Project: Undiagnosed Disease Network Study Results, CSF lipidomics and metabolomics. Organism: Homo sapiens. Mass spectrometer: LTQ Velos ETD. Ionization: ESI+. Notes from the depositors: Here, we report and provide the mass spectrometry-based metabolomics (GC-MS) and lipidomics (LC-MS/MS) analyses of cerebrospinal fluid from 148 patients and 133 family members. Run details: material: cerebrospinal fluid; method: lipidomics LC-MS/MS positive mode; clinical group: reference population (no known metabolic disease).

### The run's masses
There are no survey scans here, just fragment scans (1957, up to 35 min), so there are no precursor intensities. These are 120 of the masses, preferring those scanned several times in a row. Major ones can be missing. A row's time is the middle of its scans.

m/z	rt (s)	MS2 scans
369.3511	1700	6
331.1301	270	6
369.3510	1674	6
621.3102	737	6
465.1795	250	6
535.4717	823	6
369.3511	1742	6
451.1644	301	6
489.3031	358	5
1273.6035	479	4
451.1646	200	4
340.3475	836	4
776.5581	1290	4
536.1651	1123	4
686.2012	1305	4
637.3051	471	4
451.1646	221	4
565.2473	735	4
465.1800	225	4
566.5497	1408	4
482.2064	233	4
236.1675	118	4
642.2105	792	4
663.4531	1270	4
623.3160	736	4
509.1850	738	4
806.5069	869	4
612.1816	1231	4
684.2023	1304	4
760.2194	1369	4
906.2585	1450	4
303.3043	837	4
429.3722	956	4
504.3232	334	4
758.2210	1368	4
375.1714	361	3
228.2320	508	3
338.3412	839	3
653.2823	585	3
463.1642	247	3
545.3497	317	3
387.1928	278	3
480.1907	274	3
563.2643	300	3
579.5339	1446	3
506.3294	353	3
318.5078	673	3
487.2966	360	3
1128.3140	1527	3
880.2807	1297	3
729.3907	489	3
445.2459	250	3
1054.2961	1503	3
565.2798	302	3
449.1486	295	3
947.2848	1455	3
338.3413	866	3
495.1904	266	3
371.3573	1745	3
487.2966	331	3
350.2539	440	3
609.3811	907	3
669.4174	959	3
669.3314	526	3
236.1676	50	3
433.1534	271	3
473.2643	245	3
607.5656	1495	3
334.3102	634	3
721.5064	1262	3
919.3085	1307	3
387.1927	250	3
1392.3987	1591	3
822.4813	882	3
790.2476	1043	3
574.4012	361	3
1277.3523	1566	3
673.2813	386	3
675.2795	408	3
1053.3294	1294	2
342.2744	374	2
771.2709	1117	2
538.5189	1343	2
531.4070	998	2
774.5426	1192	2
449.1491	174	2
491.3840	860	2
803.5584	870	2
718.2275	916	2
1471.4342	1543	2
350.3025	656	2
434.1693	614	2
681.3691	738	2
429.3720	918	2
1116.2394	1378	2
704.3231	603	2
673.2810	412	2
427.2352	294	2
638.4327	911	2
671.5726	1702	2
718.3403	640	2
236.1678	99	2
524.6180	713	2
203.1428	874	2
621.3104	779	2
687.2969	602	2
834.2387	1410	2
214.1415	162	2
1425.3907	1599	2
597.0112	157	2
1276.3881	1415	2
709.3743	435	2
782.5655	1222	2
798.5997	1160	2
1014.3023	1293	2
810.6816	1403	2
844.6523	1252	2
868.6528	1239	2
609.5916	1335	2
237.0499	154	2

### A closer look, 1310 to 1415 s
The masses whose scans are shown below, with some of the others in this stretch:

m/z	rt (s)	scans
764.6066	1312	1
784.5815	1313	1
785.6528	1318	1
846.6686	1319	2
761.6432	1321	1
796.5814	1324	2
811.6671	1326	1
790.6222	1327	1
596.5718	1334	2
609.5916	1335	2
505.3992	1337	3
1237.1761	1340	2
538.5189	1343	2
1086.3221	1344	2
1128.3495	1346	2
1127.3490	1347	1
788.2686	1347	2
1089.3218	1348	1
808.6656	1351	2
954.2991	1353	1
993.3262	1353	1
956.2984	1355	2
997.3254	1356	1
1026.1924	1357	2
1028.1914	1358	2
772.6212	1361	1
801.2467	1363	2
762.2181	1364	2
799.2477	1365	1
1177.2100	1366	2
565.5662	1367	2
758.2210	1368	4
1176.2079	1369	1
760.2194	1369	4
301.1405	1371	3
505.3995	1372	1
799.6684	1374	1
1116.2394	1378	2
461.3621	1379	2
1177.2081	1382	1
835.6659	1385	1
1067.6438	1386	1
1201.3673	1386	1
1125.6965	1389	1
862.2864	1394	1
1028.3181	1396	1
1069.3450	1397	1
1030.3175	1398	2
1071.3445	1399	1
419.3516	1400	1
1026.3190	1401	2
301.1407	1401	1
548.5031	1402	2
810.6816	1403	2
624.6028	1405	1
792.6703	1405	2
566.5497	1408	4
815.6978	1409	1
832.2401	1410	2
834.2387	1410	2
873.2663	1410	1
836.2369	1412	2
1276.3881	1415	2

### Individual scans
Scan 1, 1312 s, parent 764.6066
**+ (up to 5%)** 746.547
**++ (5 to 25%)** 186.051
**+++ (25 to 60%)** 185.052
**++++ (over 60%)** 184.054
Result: Best ion formula, uncertain: C42H85NO8P+. The selected precursor is its M+2 isotope peak.

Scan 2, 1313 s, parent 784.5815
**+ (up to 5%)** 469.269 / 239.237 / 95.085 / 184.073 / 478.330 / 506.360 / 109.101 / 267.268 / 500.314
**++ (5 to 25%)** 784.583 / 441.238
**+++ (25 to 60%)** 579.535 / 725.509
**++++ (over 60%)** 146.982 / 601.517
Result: Best ion formula, uncertain: C42H84NNaO8P+.
Assigned peaks:
- m/z 784.583 precursor
- m/z 725.509 C39H75NaO8P+
- m/z 601.517 C37H70NaO4+
- m/z 441.238 C21H39NaO6P+
- m/z 146.982 C2H5NaO4P+

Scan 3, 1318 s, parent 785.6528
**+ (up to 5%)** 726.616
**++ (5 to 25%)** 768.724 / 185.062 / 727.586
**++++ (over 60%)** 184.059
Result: Ion formula C45H90N2O6P+; adduct and structure open. A better scan would help confirm this.

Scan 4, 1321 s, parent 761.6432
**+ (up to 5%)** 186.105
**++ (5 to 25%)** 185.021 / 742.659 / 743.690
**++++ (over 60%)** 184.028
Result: Best ion formula, uncertain: C43H88N2O6P+. The selected precursor is its M+2 isotope peak.

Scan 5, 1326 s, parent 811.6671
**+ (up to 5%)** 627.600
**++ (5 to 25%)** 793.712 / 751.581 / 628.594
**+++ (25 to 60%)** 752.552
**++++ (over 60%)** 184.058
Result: Ion formula C47H92N2O6P+; adduct and structure open. A better scan would help confirm this. Some main peaks are unassigned, so the spectrum may be mixed.

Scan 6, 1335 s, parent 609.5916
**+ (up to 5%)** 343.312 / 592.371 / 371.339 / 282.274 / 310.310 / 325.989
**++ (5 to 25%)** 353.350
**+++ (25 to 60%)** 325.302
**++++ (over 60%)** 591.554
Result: Ion formula C38H77N2O3+; adduct and structure open. A better scan would help confirm this.

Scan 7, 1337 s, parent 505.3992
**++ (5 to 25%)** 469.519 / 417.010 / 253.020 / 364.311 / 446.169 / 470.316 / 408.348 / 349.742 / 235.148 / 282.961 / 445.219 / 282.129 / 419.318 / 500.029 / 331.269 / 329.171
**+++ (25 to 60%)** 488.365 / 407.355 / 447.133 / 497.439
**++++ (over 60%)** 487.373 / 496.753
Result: Best ion formula, uncertain: C30H53N2O4+. A better scan would help confirm this.

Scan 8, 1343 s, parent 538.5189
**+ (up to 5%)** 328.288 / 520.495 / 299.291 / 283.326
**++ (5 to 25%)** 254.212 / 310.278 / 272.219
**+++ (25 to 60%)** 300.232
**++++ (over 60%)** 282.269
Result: Ion formula C34H68NO3+; adduct and structure open. A better scan would help confirm this. Some main peaks are unassigned, so the spectrum may be mixed.

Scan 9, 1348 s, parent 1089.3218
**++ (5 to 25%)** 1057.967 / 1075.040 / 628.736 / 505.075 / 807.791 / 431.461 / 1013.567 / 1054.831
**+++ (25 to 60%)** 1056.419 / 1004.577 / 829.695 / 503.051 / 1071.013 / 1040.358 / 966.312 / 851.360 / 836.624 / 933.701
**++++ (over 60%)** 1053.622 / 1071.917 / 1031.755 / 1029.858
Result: Best ion formula, uncertain: C54H57O24+. Some main peaks are unassigned, so the spectrum may be mixed.

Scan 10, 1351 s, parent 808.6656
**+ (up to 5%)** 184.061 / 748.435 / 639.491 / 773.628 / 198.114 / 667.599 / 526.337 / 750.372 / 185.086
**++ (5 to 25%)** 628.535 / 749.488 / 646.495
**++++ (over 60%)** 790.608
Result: Ion formula C48H90NO8+; adduct and structure open. A better scan would help confirm this. Some main peaks are unassigned, so the spectrum may be mixed.

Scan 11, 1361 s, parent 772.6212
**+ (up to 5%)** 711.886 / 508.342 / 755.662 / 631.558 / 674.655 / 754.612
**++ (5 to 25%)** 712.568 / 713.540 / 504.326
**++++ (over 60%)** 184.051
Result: Best ion formula, uncertain: C44H87NO7P+. A better scan would help confirm this.

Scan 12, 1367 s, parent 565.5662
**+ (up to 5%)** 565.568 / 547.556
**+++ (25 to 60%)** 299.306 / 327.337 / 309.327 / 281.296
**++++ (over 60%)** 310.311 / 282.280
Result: [M+H]+ of C36H72N2O2; probably N-[2-(hexadecanoylamino)ethyl]octadecanamide, CCCCCCCCCCCCCCCCCC(=O)NCCNC(=O)CCCCCCCCCCCCCCC or a near isomer. Class: Fatty Acyls.
Assigned peaks:
- m/z 565.568 precursor
- m/z 327.337 C20H43N2O+
- m/z 310.311 C20H40NO+
- m/z 309.327 C20H41N2+
- m/z 299.306 C18H39N2O+
- m/z 282.280 C18H36NO+
- m/z 281.296 C18H37N2+

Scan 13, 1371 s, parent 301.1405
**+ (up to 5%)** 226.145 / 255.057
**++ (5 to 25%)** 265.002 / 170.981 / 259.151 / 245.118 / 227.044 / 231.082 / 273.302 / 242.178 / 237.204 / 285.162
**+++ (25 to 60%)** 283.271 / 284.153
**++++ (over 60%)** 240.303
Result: Ion formula C16H22NaO4+; adduct and structure open. Another ion of the same compound would help confirm this.

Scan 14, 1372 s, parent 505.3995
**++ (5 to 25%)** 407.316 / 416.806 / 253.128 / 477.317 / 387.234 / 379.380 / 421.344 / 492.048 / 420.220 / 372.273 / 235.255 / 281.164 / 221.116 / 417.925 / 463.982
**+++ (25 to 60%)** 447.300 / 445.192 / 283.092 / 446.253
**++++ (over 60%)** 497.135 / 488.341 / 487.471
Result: Best ion formula, uncertain: C30H53N2O4+. A better scan would help confirm this. Some main peaks are unassigned, so the spectrum may be mixed.

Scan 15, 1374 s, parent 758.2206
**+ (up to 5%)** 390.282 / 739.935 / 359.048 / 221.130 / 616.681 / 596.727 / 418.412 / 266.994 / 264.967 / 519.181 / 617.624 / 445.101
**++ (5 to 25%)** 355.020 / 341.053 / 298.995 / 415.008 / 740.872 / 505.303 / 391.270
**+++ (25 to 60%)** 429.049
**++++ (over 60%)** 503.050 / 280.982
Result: Reads as siloxane background ion. A better scan would help confirm this.

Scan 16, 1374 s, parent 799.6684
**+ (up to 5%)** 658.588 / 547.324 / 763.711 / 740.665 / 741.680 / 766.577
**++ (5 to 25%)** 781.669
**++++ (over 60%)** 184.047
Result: Best ion formula, uncertain: C46H92N2O6P+.

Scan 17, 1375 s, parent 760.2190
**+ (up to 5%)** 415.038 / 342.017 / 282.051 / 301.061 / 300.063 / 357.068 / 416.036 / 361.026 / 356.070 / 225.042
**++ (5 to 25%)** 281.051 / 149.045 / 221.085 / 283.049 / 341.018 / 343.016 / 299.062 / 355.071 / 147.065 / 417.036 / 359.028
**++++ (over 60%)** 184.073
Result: Reads as siloxane background ion.

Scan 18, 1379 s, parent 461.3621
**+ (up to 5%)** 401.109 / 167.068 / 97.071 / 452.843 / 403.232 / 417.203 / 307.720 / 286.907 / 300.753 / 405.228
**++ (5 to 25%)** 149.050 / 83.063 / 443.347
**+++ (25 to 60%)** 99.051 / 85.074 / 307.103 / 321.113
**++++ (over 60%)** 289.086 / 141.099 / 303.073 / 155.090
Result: Ion formula C29H49O4+; adduct and structure open. A better scan would help confirm this. Some main peaks are unassigned, so the spectrum may be mixed.

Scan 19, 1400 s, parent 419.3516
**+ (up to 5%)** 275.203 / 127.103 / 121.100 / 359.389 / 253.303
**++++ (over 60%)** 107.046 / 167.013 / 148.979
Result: Best ion formula, uncertain: C27H47O3+. A better scan would help confirm this. Some main peaks are unassigned, so the spectrum may be mixed.

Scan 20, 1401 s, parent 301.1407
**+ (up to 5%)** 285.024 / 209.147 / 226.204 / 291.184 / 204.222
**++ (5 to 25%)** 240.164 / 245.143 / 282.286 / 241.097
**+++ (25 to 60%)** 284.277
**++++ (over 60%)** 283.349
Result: Best ion formula, uncertain: C16H22NaO4+.

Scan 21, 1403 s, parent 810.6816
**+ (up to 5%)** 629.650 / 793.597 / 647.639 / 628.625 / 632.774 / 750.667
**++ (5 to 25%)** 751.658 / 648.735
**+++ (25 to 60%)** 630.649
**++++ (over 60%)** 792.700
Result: Best ion formula, uncertain: C48H92NO8+. Some main peaks are unassigned, so the spectrum may be mixed.

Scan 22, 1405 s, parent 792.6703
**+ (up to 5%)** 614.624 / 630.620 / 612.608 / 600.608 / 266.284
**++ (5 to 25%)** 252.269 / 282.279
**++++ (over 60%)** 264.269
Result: Probably HexCer 42:2;O2, C48H91NO8, as [M+H-H2O]+.
Assigned peaks:
- m/z 614.624 C42H80NO+
- m/z 282.279 C18H36NO+
- m/z 264.269 C18H34N+
- m/z 252.269 C17H34N+

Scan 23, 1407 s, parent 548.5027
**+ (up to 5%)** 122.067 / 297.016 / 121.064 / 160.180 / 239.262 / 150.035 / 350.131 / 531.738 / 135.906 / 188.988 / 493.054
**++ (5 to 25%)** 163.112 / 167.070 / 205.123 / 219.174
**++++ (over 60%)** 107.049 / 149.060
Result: [M+NH4]+ of C35H62O3; probably Irganox 1076, CCCCCCCCCCCCCCCCCCOC(=O)CCc1cc(C(C)(C)C)c(O)c(C(C)(C)C)c1 or a near isomer.
Assigned peaks:
- m/z 219.174 C15H23O+
- m/z 205.123 C13H17O2+
- m/z 167.070 C9H11O3+
- m/z 163.112 C11H15O+
- m/z 149.060 C9H9O2+
- m/z 121.064 C8H9O+
- m/z 107.049 C7H7O+

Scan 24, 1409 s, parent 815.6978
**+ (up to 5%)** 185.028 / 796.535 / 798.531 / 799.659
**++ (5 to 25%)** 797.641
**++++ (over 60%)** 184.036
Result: Ion formula C47H96N2O6P+; adduct and structure open. A better scan would help confirm this.

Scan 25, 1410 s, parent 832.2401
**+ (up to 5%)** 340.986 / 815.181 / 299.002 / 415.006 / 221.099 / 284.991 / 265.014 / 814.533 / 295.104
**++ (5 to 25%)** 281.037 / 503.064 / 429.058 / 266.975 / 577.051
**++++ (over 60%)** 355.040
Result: Reads as siloxane background ion. A better scan would help confirm this.

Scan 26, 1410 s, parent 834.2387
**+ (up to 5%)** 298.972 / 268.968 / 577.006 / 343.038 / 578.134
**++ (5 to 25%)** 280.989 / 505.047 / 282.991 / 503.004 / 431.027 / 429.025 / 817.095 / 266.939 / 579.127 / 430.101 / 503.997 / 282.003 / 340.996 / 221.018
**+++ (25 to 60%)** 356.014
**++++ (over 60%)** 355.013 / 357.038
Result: Reads as siloxane background ion. A better scan would help confirm this.

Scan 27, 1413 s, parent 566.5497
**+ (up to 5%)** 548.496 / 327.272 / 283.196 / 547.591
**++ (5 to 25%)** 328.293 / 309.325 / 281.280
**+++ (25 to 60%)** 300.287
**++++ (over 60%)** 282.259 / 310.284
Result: Ion formula C36H72NO3+; adduct and structure open. A better scan would help confirm this. Some main peaks are unassigned, so the spectrum may be mixed.

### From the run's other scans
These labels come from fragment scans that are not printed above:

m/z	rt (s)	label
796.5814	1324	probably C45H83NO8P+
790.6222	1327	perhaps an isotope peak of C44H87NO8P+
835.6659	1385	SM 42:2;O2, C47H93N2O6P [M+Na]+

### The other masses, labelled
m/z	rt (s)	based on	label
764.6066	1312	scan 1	perhaps an isotope peak of C42H85NO8P+
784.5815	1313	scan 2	tentatively C42H84NNaO8P+
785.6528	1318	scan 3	probably C45H90N2O6P+
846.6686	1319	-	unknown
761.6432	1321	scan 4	perhaps an isotope peak of C43H88N2O6P+
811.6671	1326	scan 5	probably C47H92N2O6P+ (the spectrum may be mixed)
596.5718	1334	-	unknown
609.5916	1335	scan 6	probably C38H77N2O3+
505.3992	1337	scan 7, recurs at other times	tentatively C30H53N2O4+ (perhaps background, or a peak's tail)
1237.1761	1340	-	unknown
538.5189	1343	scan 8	probably C34H68NO3+ (the spectrum may be mixed)
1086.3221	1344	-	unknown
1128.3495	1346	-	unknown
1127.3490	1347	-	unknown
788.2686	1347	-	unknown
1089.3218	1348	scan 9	tentatively C54H57O24+ (the spectrum may be mixed)
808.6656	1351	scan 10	probably C48H90NO8+ (the spectrum may be mixed)
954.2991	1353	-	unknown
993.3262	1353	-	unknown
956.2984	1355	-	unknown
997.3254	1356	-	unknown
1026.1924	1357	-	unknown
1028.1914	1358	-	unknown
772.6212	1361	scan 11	tentatively C44H87NO7P+
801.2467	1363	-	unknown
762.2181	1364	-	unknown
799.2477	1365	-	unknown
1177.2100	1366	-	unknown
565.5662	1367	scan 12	likely N-[2-(hexadecanoylamino)ethyl]octadecanamide or an isomer, C36H72N2O2 [M+H]+, usually a lab contaminant
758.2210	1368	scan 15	probably a siloxane background ion
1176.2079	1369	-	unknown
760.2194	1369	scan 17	probably a siloxane background ion
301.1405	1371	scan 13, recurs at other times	probably C16H22NaO4+ (perhaps background, or a peak's tail)
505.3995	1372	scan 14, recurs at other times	tentatively C30H53N2O4+ (the spectrum may be mixed) (perhaps background, or a peak's tail)
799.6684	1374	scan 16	tentatively C46H92N2O6P+
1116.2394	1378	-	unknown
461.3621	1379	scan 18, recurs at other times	probably C29H49O4+ (the spectrum may be mixed) (perhaps background, or a peak's tail)
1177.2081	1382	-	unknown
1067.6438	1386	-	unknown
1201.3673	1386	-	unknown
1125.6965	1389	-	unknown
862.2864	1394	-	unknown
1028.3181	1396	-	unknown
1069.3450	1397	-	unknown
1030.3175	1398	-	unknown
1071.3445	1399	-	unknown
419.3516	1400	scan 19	tentatively C27H47O3+ (the spectrum may be mixed)
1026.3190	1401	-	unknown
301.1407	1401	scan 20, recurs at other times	tentatively C16H22NaO4+ (perhaps background, or a peak's tail)
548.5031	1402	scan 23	likely Irganox 1076 or an isomer, C35H62O3 [M+NH4]+, usually a lab contaminant
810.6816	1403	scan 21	tentatively C48H92NO8+ (the spectrum may be mixed)
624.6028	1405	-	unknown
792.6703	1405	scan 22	likely HexCer 42:2;O2, C48H91NO8 [M+H-H2O]+
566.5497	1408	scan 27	probably C36H72NO3+ (the spectrum may be mixed)
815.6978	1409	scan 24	probably C47H96N2O6P+
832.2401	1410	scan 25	probably a siloxane background ion
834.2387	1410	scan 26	probably a siloxane background ion
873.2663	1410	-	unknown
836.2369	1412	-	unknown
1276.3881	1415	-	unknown